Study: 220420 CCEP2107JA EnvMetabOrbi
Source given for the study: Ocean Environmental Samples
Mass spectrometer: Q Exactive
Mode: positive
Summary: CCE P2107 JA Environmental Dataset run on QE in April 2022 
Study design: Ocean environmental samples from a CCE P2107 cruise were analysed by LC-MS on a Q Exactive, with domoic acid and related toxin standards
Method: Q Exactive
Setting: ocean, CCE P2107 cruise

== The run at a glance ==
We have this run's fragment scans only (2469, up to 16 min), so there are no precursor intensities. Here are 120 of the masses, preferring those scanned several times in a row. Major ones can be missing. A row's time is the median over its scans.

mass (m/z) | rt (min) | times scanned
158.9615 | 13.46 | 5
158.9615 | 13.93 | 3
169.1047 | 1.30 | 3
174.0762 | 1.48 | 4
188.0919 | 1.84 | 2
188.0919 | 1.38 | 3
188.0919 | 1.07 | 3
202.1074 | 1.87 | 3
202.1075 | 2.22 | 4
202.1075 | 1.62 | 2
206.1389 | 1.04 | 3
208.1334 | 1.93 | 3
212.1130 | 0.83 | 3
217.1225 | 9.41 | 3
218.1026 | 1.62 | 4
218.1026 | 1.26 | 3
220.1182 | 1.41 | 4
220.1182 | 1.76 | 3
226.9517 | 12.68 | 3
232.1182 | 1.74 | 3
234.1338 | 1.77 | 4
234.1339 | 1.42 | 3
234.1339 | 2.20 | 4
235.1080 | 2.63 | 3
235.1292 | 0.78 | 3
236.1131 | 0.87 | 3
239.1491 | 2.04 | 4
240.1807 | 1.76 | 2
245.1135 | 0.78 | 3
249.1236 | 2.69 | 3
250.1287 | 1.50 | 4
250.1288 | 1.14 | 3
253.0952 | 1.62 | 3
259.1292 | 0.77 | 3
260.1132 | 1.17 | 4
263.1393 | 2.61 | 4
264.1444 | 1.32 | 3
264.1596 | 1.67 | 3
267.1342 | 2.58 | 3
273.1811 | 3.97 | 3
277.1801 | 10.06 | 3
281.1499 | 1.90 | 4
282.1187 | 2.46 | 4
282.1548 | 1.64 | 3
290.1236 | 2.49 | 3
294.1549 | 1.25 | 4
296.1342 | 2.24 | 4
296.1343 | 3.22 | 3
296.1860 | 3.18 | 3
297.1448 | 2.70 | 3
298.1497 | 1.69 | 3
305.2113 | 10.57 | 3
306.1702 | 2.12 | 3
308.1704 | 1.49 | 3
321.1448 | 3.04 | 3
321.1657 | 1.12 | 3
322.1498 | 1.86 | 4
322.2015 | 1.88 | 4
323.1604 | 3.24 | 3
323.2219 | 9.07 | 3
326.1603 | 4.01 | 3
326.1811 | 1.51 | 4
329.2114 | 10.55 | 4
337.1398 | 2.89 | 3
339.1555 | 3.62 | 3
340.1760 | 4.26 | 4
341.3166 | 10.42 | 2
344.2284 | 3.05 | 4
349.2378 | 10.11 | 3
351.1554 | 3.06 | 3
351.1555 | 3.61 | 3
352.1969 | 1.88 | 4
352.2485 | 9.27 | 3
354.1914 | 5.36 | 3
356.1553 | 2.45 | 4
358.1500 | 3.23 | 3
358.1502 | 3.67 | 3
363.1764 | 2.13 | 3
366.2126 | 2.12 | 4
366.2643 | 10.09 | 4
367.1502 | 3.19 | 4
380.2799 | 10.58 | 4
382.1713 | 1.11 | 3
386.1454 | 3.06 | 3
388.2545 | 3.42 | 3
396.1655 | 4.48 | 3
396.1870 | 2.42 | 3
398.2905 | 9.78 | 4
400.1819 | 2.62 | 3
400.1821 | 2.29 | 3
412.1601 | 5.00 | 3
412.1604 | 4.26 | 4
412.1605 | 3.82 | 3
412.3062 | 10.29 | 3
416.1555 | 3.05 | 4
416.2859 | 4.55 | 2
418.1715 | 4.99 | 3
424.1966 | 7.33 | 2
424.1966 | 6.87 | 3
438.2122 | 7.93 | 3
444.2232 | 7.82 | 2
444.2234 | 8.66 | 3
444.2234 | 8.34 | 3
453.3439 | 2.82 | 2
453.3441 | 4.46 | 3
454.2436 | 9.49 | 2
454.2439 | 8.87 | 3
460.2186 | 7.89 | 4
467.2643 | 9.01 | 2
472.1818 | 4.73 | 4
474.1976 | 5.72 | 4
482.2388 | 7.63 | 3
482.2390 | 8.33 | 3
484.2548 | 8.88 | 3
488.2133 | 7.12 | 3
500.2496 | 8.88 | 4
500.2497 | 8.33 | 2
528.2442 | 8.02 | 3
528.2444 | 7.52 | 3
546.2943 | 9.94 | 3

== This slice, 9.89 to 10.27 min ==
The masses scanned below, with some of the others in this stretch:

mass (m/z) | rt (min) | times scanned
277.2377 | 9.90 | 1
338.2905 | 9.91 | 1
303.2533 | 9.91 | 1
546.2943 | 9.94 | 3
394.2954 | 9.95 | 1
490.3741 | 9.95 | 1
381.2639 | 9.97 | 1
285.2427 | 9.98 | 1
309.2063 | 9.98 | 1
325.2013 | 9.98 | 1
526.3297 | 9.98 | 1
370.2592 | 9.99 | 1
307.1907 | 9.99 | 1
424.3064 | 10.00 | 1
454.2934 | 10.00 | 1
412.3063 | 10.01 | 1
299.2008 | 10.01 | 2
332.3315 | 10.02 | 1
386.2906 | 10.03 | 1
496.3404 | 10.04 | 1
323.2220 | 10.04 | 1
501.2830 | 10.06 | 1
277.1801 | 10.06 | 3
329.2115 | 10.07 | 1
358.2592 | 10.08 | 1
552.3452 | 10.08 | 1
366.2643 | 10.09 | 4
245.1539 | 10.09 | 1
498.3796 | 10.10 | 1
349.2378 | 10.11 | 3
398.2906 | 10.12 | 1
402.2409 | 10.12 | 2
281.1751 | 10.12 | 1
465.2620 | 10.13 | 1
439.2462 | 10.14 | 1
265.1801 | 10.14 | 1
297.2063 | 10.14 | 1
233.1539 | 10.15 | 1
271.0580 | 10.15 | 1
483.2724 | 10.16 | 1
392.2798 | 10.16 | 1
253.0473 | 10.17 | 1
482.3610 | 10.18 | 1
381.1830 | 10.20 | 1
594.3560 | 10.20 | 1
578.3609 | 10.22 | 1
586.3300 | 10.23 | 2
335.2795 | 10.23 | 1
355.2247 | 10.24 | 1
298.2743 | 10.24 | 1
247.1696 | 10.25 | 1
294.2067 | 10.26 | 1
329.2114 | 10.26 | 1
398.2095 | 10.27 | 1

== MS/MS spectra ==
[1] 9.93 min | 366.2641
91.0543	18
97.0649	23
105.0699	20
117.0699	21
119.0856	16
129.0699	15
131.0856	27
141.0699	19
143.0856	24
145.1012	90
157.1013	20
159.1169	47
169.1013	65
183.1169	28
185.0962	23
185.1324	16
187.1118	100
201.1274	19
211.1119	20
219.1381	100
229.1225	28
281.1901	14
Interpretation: Ion formula C21H36NO4+; adduct and structure open. (p = 0.98).
Assigned peaks: 91.0543 = C7H7+; 97.0649 = C6H9O+; 105.0699 = C8H9+; 117.0699 = C9H9+; 119.0856 = C9H11+; 129.0699 = C10H9+; 131.0856 = C10H11+; 141.0699 = C11H9+; 143.0856 = C11H11+; 145.1012 = C11H13+; 157.1013 = C12H13+; 159.1169 = C12H15+; 169.1013 = C13H13+; 183.1169 = C14H15+; 185.0962 = C13H13O+; 185.1324 = C14H17+; 187.1118 = C13H15O+; 201.1274 = C14H17O+; 219.1381 = C14H19O2+; 281.1901 = C20H25O+

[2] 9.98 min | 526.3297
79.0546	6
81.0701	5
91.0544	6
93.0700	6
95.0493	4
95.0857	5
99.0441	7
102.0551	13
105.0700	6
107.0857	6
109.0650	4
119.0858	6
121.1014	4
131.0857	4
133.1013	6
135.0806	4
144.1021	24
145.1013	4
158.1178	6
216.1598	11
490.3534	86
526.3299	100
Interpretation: Tentative composition C28H49NO6P+. Another ion of the same compound would help confirm this.

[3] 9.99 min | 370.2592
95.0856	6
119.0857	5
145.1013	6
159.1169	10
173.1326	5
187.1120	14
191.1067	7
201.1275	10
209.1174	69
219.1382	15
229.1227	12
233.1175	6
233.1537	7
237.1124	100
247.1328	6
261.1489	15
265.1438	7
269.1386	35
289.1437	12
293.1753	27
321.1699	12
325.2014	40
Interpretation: Tentative composition C20H36NO5+. (p = 0.58).
Assigned peaks: 95.0856 = C7H11+; 119.0857 = C9H11+; 145.1013 = C11H13+; 159.1169 = C12H15+; 173.1326 = C13H17+; 187.1120 = C13H15O+; 191.1067 = C12H15O2+; 201.1275 = C14H17O+; 209.1174 = C12H17O3+; 269.1386 = C14H21O5+; 293.1753 = C17H25O4+; 325.2014 = C18H29O5+

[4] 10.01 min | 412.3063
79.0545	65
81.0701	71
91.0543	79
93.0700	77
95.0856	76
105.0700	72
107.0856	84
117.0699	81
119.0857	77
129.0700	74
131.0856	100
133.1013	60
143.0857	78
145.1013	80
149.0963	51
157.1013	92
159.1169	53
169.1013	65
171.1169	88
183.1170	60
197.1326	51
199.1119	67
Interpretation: Ion formula C23H42NO5+; adduct and structure open. (p = 0.91).
Assigned peaks: 79.0545 = C6H7+; 81.0701 = C6H9+; 91.0543 = C7H7+; 93.0700 = C7H9+; 95.0856 = C7H11+; 105.0700 = C8H9+; 107.0856 = C8H11+; 117.0699 = C9H9+; 119.0857 = C9H11+; 129.0700 = C10H9+; 131.0856 = C10H11+; 133.1013 = C10H13+; 143.0857 = C11H11+; 145.1013 = C11H13+; 149.0963 = C10H13O+; 157.1013 = C12H13+; 159.1169 = C12H15+; 169.1013 = C13H13+; 171.1169 = C13H15+; 183.1170 = C14H15+; 197.1326 = C15H17+; 199.1119 = C14H15O+

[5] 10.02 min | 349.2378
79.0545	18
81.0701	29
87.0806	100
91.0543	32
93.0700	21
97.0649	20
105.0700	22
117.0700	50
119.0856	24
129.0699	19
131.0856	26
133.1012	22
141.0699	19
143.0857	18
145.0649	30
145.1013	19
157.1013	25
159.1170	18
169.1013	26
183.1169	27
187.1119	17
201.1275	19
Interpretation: Ion C21H33O4+, likely [M+H]+ of C21H32O4; structure open. (p = 0.88).
Assigned peaks: 79.0545 = C6H7+; 81.0701 = C6H9+; 87.0806 = C5H11O+; 91.0543 = C7H7+; 93.0700 = C7H9+; 97.0649 = C6H9O+; 105.0700 = C8H9+; 117.0700 = C9H9+; 119.0856 = C9H11+; 129.0699 = C10H9+; 131.0856 = C10H11+; 133.1012 = C10H13+; 141.0699 = C11H9+; 143.0857 = C11H11+; 145.0649 = C10H9O+; 145.1013 = C11H13+; 157.1013 = C12H13+; 159.1170 = C12H15+; 169.1013 = C13H13+; 183.1169 = C14H15+; 187.1119 = C13H15O+; 201.1275 = C14H17O+

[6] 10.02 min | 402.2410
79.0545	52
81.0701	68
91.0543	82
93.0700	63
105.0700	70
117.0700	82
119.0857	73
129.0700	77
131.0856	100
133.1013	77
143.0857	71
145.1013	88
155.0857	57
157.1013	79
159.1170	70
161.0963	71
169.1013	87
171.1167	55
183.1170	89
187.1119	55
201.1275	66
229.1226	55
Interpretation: Tentative composition C21H37ClNO4+. (p = 0.64).
Assigned peaks: 79.0545 = C6H7+; 81.0701 = C6H9+; 91.0543 = C7H7+; 93.0700 = C7H9+; 105.0700 = C8H9+; 117.0700 = C9H9+; 119.0857 = C9H11+; 129.0700 = C10H9+; 131.0856 = C10H11+; 133.1013 = C10H13+; 143.0857 = C11H11+; 145.1013 = C11H13+; 155.0857 = C12H11+; 157.1013 = C12H13+; 159.1170 = C12H15+; 161.0963 = C11H13O+; 169.1013 = C13H13+; 171.1167 = C13H15+; 183.1170 = C14H15+; 187.1119 = C13H15O+; 201.1275 = C14H17O+

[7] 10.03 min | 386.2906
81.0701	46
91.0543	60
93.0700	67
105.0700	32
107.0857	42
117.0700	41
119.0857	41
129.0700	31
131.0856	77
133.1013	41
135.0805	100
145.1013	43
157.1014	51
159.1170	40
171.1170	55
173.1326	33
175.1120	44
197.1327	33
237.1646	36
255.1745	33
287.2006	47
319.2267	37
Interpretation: Tentative composition C21H40NO5+. (p = 0.89).
Assigned peaks: 81.0701 = C6H9+; 91.0543 = C7H7+; 93.0700 = C7H9+; 105.0700 = C8H9+; 107.0857 = C8H11+; 117.0700 = C9H9+; 119.0857 = C9H11+; 129.0700 = C10H9+; 131.0856 = C10H11+; 133.1013 = C10H13+; 135.0805 = C9H11O+; 145.1013 = C11H13+; 157.1014 = C12H13+; 159.1170 = C12H15+; 171.1170 = C13H15+; 173.1326 = C13H17+; 175.1120 = C12H15O+; 197.1327 = C15H17+; 255.1745 = C18H23O+; 287.2006 = C19H27O2+; 319.2267 = C20H31O3+

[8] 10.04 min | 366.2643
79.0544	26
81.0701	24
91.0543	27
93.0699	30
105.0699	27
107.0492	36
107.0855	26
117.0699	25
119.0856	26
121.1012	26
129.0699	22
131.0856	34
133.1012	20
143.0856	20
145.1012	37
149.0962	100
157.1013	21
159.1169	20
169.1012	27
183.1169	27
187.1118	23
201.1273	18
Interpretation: Comes out with scan 5, and together they fit one molecule, C21H32O4, as [M+H]+ there and [M+NH4]+ here. So this ion is probably C21H36NO4+.
Assigned peaks: 79.0544 = C6H7+; 81.0701 = C6H9+; 91.0543 = C7H7+; 93.0699 = C7H9+; 105.0699 = C8H9+; 107.0492 = C7H7O+; 107.0855 = C8H11+; 117.0699 = C9H9+; 119.0856 = C9H11+; 121.1012 = C9H13+; 129.0699 = C10H9+; 131.0856 = C10H11+; 133.1012 = C10H13+; 143.0856 = C11H11+; 145.1012 = C11H13+; 149.0962 = C10H13O+; 157.1013 = C12H13+; 159.1169 = C12H15+; 169.1012 = C13H13+; 183.1169 = C14H15+; 187.1118 = C13H15O+; 201.1273 = C14H17O+

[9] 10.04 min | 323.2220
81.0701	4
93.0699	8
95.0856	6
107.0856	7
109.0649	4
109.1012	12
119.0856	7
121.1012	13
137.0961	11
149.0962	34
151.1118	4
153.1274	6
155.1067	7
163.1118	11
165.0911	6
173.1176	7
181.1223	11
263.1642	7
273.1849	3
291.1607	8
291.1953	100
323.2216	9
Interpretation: Tentatively the lipid FA 18:4;O2 methyl ester (C19H30O4, [M+H]+). (p = 0.55).
Assigned peaks: 93.0699 = C7H9+; 95.0856 = C7H11+; 107.0856 = C8H11+; 109.1012 = C8H13+; 119.0856 = C9H11+; 121.1012 = C9H13+; 137.0961 = C9H13O+; 149.0962 = C10H13O+; 151.1118 = C10H15O+; 153.1274 = C10H17O+; 155.1067 = C9H15O2+; 163.1118 = C11H15O+; 165.0911 = C10H13O2+; 173.1176 = C9H17O3+; 181.1223 = C11H17O2+; 263.1642 = C16H23O3+; 291.1953 = C18H27O3+; 323.2216 = C19H31O4+ (precursor)

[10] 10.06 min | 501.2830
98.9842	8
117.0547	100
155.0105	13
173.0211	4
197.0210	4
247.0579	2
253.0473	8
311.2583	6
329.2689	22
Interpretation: Tentatively the lipid LPG 16:0;O (C22H45O10P, [M+H]+). (p = 0.63).
Assigned peaks: 98.9842 = H4O4P+; 117.0547 = C5H9O3+; 155.0105 = C3H8O5P+; 173.0211 = C3H10O6P+; 197.0210 = C5H10O6P+; 253.0473 = C8H14O7P+; 311.2583 = C19H35O3+; 329.2689 = C19H37O4+

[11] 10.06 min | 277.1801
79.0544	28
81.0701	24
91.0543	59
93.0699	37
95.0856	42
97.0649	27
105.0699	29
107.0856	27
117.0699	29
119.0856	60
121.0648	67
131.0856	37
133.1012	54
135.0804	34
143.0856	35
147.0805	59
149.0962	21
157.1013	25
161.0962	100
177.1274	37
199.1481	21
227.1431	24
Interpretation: Ion formula C17H25O3+; adduct and structure open. May be an in-source fragment. (p = 1.00).
Assigned peaks: 79.0544 = C6H7+; 81.0701 = C6H9+; 91.0543 = C7H7+; 93.0699 = C7H9+; 95.0856 = C7H11+; 97.0649 = C6H9O+; 105.0699 = C8H9+; 107.0856 = C8H11+; 117.0699 = C9H9+; 119.0856 = C9H11+; 121.0648 = C8H9O+; 131.0856 = C10H11+; 133.1012 = C10H13+; 135.0804 = C9H11O+; 143.0856 = C11H11+; 147.0805 = C10H11O+; 149.0962 = C10H13O+; 157.1013 = C12H13+; 161.0962 = C11H13O+; 177.1274 = C12H17O+; 199.1481 = C15H19+; 227.1431 = C16H19O+

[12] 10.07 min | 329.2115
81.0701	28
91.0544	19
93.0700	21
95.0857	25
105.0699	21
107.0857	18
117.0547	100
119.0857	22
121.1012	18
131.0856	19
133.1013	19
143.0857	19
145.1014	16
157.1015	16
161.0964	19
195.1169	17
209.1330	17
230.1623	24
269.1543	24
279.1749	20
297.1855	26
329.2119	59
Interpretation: Ion formula C21H29O3+; adduct and structure open. (p = 1.00).
Assigned peaks: 81.0701 = C6H9+; 91.0544 = C7H7+; 93.0700 = C7H9+; 95.0857 = C7H11+; 105.0699 = C8H9+; 107.0857 = C8H11+; 117.0547 = C5H9O3+; 119.0857 = C9H11+; 121.1012 = C9H13+; 131.0856 = C10H11+; 133.1013 = C10H13+; 143.0857 = C11H11+; 145.1014 = C11H13+; 157.1015 = C12H13+; 161.0964 = C11H13O+; 195.1169 = C15H15+; 209.1330 = C16H17+; 269.1543 = C18H21O2+; 279.1749 = C20H23O+; 297.1855 = C20H25O2+; 329.2119 = C21H29O3+ (precursor)

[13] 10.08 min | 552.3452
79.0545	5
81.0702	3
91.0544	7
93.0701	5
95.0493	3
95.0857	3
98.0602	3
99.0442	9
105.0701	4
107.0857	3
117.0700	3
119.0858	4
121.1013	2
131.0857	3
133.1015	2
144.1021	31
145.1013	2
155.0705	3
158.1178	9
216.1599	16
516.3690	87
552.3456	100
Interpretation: Mass differences fit HCl to 516.3690. Low-mass fragments fit 158.1178 C8H16NO2+, 144.1021 C7H14NO2+, 99.0442 C5H7O2+, 93.0701 C7H9+, 91.0544 C7H7+, 79.0545 C6H7+. Formula: undetermined. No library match.

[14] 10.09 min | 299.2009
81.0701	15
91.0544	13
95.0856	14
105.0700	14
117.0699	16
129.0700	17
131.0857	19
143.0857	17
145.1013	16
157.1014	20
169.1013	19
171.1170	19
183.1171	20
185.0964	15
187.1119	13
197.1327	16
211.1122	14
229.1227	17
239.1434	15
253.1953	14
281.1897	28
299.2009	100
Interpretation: Ion formula C20H27O2+; adduct and structure open. (p = 1.00).
Assigned peaks: 81.0701 = C6H9+; 91.0544 = C7H7+; 95.0856 = C7H11+; 105.0700 = C8H9+; 117.0699 = C9H9+; 129.0700 = C10H9+; 131.0857 = C10H11+; 143.0857 = C11H11+; 145.1013 = C11H13+; 157.1014 = C12H13+; 169.1013 = C13H13+; 171.1170 = C13H15+; 183.1171 = C14H15+; 185.0964 = C13H13O+; 187.1119 = C13H15O+; 197.1327 = C15H17+; 211.1122 = C15H15O+; 229.1227 = C15H17O2+; 239.1434 = C17H19O+; 253.1953 = C19H25+; 281.1897 = C20H25O+; 299.2009 = C20H27O2+ (precursor)

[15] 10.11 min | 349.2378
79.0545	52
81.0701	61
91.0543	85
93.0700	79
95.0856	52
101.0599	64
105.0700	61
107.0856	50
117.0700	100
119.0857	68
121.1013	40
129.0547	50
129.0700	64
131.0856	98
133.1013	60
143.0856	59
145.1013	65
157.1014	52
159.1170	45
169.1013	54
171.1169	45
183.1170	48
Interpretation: Ion C21H33O4+, likely [M+H]+ of C21H32O4; structure open. (p = 0.85).
Assigned peaks: 79.0545 = C6H7+; 81.0701 = C6H9+; 91.0543 = C7H7+; 93.0700 = C7H9+; 95.0856 = C7H11+; 101.0599 = C5H9O2+; 105.0700 = C8H9+; 107.0856 = C8H11+; 117.0700 = C9H9+; 119.0857 = C9H11+; 121.1013 = C9H13+; 129.0547 = C6H9O3+; 129.0700 = C10H9+; 131.0856 = C10H11+; 133.1013 = C10H13+; 143.0856 = C11H11+; 145.1013 = C11H13+; 157.1014 = C12H13+; 159.1170 = C12H15+; 169.1013 = C13H13+; 171.1169 = C13H15+; 183.1170 = C14H15+

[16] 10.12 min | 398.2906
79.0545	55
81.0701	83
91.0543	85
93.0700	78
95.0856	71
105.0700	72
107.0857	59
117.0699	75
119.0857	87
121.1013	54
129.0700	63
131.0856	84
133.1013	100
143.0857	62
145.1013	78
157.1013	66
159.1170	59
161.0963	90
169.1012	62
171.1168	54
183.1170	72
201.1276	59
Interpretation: Ion formula C22H40NO5+; adduct and structure open. (p = 1.00).
Assigned peaks: 79.0545 = C6H7+; 81.0701 = C6H9+; 91.0543 = C7H7+; 93.0700 = C7H9+; 95.0856 = C7H11+; 105.0700 = C8H9+; 107.0857 = C8H11+; 117.0699 = C9H9+; 119.0857 = C9H11+; 121.1013 = C9H13+; 129.0700 = C10H9+; 131.0856 = C10H11+; 133.1013 = C10H13+; 143.0857 = C11H11+; 145.1013 = C11H13+; 157.1013 = C12H13+; 159.1170 = C12H15+; 161.0963 = C11H13O+; 169.1012 = C13H13+; 171.1168 = C13H15+; 183.1170 = C14H15+; 201.1276 = C14H17O+

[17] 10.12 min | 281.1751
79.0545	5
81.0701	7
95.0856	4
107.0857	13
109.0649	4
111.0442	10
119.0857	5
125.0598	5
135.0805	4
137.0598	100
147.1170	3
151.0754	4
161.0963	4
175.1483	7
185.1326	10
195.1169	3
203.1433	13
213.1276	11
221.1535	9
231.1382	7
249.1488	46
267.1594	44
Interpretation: Ion C16H25O4+, likely [M+H]+ of C16H24O4; structure open. (p = 0.89).
Assigned peaks: 79.0545 = C6H7+; 81.0701 = C6H9+; 107.0857 = C8H11+; 111.0442 = C6H7O2+; 119.0857 = C9H11+; 125.0598 = C7H9O2+; 137.0598 = C8H9O2+; 151.0754 = C9H11O2+; 175.1483 = C13H19+; 185.1326 = C14H17+; 203.1433 = C14H19O+; 213.1276 = C15H17O+; 221.1535 = C14H21O2+; 231.1382 = C15H19O2+; 249.1488 = C15H21O3+; 267.1594 = C15H23O4+

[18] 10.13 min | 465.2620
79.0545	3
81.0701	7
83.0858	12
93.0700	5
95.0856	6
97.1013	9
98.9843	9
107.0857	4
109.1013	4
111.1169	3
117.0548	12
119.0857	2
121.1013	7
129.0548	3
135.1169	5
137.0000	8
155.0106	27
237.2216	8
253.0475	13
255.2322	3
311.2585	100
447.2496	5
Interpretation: Tentative composition C22H42O8P+. (p = 0.81).
Assigned peaks: 81.0701 = C6H9+; 83.0858 = C6H11+; 93.0700 = C7H9+; 95.0856 = C7H11+; 97.1013 = C7H13+; 98.9843 = H4O4P+; 107.0857 = C8H11+; 117.0548 = C5H9O3+; 121.1013 = C9H13+; 135.1169 = C10H15+; 137.0000 = C3H6O4P+; 155.0106 = C3H8O5P+; 237.2216 = C16H29O+; 253.0475 = C8H14O7P+; 311.2585 = C19H35O3+

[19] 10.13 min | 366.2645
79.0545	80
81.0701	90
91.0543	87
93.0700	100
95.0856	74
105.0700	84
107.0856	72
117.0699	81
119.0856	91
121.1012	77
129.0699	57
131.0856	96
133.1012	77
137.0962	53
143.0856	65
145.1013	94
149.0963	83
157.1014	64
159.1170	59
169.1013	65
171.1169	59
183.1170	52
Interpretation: Comes out with scan 5, and the two masses fit one molecule, C21H32O4, as [M+H]+ there and [M+NH4]+ here. The ion is then C21H36NO4+.
Assigned peaks: 79.0545 = C6H7+; 81.0701 = C6H9+; 91.0543 = C7H7+; 93.0700 = C7H9+; 95.0856 = C7H11+; 105.0700 = C8H9+; 107.0856 = C8H11+; 117.0699 = C9H9+; 119.0856 = C9H11+; 121.1012 = C9H13+; 129.0699 = C10H9+; 131.0856 = C10H11+; 133.1012 = C10H13+; 137.0962 = C9H13O+; 143.0856 = C11H11+; 145.1013 = C11H13+; 149.0963 = C10H13O+; 157.1014 = C12H13+; 159.1170 = C12H15+; 169.1013 = C13H13+; 171.1169 = C13H15+; 183.1170 = C14H15+

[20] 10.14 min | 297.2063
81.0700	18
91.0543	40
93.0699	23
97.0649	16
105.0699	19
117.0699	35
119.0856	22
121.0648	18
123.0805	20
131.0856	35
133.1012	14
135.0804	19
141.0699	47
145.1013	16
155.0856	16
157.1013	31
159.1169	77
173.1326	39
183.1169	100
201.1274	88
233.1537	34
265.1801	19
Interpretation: Ion C17H29O4+, likely [M+H]+ of C17H28O4; structure open. (p = 0.74).
Chance of each structure for C17H28O4 [M+H]+: 0.15 COC(=O)CCCC=CCC=CCC=CCC(OC)OC (in silico); 0.85 none of these
Assigned peaks: 81.0700 = C6H9+; 91.0543 = C7H7+; 93.0699 = C7H9+; 97.0649 = C6H9O+; 105.0699 = C8H9+; 117.0699 = C9H9+; 119.0856 = C9H11+; 121.0648 = C8H9O+; 123.0805 = C8H11O+; 131.0856 = C10H11+; 133.1012 = C10H13+; 135.0804 = C9H11O+; 141.0699 = C11H9+; 145.1013 = C11H13+; 155.0856 = C12H11+; 157.1013 = C12H13+; 159.1169 = C12H15+; 183.1169 = C14H15+; 201.1274 = C14H17O+; 233.1537 = C15H21O2+; 265.1801 = C16H25O3+

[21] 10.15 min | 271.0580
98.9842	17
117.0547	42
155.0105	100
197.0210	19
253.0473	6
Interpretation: Ranked ion formulas (unconfirmed): C8H16O8P+, score 0.65; C13H12NaO5+, score 0.30. If right, neutral C8H15O8P, [M+H]+. If C8H16O8P+: assigned ions: 253.0473 C8H14O7P+, 197.0210 C5H10O6P+, 155.0105 C3H8O5P+, 117.0547 C5H9O3+, 98.9842 H4O4P+. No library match.

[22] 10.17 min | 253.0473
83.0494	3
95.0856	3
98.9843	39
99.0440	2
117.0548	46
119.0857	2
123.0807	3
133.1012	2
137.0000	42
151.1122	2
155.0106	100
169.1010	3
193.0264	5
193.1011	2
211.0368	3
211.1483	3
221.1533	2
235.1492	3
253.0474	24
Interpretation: Low-mass fragments fit 117.0548 C5H9O3+. Ranked ion formulas (unconfirmed): C8H14O7P+, score 0.46; C13H10NaO4+, score 0.13. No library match.

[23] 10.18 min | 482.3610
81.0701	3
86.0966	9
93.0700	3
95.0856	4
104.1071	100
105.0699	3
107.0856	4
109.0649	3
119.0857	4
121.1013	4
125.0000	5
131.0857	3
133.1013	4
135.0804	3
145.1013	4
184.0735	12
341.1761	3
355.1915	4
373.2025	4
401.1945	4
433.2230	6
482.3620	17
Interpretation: Likely the lipid LPC O-16:0 (C24H52NO6P, [M+H]+). (p = 0.76).
Assigned peaks: 86.0966 = C5H12N+; 104.1071 = C5H14NO+; 125.0000 = C2H6O4P+; 145.1013 = C11H13+; 184.0735 = C5H15NO4P+; 482.3620 = C24H53NO6P+ (precursor)

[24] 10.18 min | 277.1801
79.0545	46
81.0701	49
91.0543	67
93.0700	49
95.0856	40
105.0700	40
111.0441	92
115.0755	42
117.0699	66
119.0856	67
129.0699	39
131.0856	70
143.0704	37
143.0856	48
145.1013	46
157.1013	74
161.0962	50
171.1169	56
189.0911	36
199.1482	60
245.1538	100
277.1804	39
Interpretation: Ion formula C17H25O3+; adduct and structure open. (p = 1.00).
Assigned peaks: 79.0545 = C6H7+; 81.0701 = C6H9+; 91.0543 = C7H7+; 93.0700 = C7H9+; 95.0856 = C7H11+; 105.0700 = C8H9+; 111.0441 = C6H7O2+; 115.0755 = C6H11O2+; 117.0699 = C9H9+; 119.0856 = C9H11+; 129.0699 = C10H9+; 131.0856 = C10H11+; 143.0704 = C7H11O3+; 143.0856 = C11H11+; 145.1013 = C11H13+; 157.1013 = C12H13+; 161.0962 = C11H13O+; 171.1169 = C13H15+; 189.0911 = C12H13O2+; 199.1482 = C15H19+; 245.1538 = C16H21O2+; 277.1804 = C17H25O3+ (precursor)

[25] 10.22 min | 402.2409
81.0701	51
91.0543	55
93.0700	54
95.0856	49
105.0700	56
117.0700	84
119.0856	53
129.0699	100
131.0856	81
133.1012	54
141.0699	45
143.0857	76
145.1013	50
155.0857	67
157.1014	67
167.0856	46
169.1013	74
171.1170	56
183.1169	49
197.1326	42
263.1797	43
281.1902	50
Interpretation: Tentative composition C21H37ClNO4+. (p = 0.64).
Assigned peaks: 81.0701 = C6H9+; 91.0543 = C7H7+; 93.0700 = C7H9+; 95.0856 = C7H11+; 105.0700 = C8H9+; 117.0700 = C9H9+; 119.0856 = C9H11+; 129.0699 = C10H9+; 131.0856 = C10H11+; 133.1012 = C10H13+; 141.0699 = C11H9+; 143.0857 = C11H11+; 145.1013 = C11H13+; 155.0857 = C12H11+; 157.1014 = C12H13+; 167.0856 = C13H11+; 169.1013 = C13H13+; 171.1170 = C13H15+; 183.1169 = C14H15+; 197.1326 = C15H17+; 281.1902 = C17H28ClN+•

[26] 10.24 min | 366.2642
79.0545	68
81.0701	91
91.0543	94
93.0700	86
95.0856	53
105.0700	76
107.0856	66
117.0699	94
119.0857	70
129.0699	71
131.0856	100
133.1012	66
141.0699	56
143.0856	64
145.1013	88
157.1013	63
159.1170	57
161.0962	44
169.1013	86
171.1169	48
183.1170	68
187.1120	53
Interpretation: This mass peaks at the same time as that of scan 5, and together they fit one molecule, C21H32O4, as [M+H]+ there and [M+NH4]+ here. That would make the ion C21H36NO4+.
Assigned peaks: 79.0545 = C6H7+; 81.0701 = C6H9+; 91.0543 = C7H7+; 93.0700 = C7H9+; 95.0856 = C7H11+; 105.0700 = C8H9+; 107.0856 = C8H11+; 117.0699 = C9H9+; 119.0857 = C9H11+; 129.0699 = C10H9+; 131.0856 = C10H11+; 133.1012 = C10H13+; 141.0699 = C11H9+; 143.0856 = C11H11+; 145.1013 = C11H13+; 157.1013 = C12H13+; 159.1170 = C12H15+; 161.0962 = C11H13O+; 169.1013 = C13H13+; 171.1169 = C13H15+; 183.1170 = C14H15+; 187.1120 = C13H15O+

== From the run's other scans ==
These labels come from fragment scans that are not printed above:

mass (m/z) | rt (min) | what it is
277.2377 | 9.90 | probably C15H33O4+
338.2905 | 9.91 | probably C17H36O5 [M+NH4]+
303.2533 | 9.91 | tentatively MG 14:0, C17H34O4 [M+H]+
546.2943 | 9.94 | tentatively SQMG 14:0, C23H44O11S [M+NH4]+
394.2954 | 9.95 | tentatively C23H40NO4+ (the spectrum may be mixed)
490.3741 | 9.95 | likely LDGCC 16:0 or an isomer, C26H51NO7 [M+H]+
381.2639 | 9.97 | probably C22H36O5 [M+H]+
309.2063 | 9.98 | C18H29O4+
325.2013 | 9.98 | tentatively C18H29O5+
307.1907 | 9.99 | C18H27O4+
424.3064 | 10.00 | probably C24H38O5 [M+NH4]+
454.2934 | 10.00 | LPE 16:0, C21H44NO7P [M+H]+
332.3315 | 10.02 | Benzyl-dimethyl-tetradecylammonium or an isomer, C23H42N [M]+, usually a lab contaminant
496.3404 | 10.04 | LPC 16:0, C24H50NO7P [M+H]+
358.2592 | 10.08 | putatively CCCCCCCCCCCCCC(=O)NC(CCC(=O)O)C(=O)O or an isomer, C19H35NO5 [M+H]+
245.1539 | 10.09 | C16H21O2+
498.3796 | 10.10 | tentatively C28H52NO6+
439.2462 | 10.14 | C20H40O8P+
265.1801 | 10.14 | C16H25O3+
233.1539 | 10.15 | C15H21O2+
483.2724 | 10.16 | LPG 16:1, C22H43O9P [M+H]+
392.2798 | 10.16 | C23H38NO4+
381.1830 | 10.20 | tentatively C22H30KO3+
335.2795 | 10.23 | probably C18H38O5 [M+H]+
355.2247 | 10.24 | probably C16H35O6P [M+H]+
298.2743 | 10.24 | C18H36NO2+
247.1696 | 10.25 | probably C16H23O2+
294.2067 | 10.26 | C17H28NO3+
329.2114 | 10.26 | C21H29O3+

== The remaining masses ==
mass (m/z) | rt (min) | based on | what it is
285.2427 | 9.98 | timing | probably [M+H-H2O]+ of the molecule that gives 303.2533 (tentatively MG 14:0)
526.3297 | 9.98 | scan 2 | tentatively C28H49NO6P+
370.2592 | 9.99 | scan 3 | tentatively C20H36NO5+
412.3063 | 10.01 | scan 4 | C23H42NO5+
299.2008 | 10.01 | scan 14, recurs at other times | C20H27O2+ (perhaps background, or a peak's tail)
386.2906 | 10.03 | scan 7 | tentatively C21H40NO5+
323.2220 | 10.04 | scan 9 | tentatively FA 18:4;O2 methyl ester, C19H30O4 [M+H]+
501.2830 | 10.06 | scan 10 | tentatively LPG 16:0;O, C22H45O10P [M+H]+
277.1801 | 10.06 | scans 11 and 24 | C17H25O3+
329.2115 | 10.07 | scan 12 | C21H29O3+
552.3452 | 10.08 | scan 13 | no label
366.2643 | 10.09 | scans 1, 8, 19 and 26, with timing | probably [M+NH4]+ of the molecule that gives 349.2378 (C21H32O4)
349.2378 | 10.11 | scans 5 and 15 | probably C21H32O4 [M+H]+
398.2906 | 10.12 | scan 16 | C22H40NO5+
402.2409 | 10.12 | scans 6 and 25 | tentatively C21H37ClNO4+
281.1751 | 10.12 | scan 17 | probably C16H24O4 [M+H]+
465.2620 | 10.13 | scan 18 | tentatively C22H42O8P+
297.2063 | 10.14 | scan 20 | probably C17H28O4 [M+H]+
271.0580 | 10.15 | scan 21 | no label
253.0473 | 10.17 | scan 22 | no label
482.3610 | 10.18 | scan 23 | likely LPC O-16:0, C24H52NO6P [M+H]+
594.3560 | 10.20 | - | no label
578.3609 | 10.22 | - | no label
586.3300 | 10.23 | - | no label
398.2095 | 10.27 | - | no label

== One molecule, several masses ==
- At 9.91 min, 2 masses probably come from one molecule, tentatively MG 14:0 (C17H34O4): 303.2533 [M+H]+ and 285.2427 [M+H-H2O]+.
- At 10.11 min, 2 masses probably come from one molecule, C21H32O4: 349.2378 [M+H]+ and 366.2643 [M+NH4]+.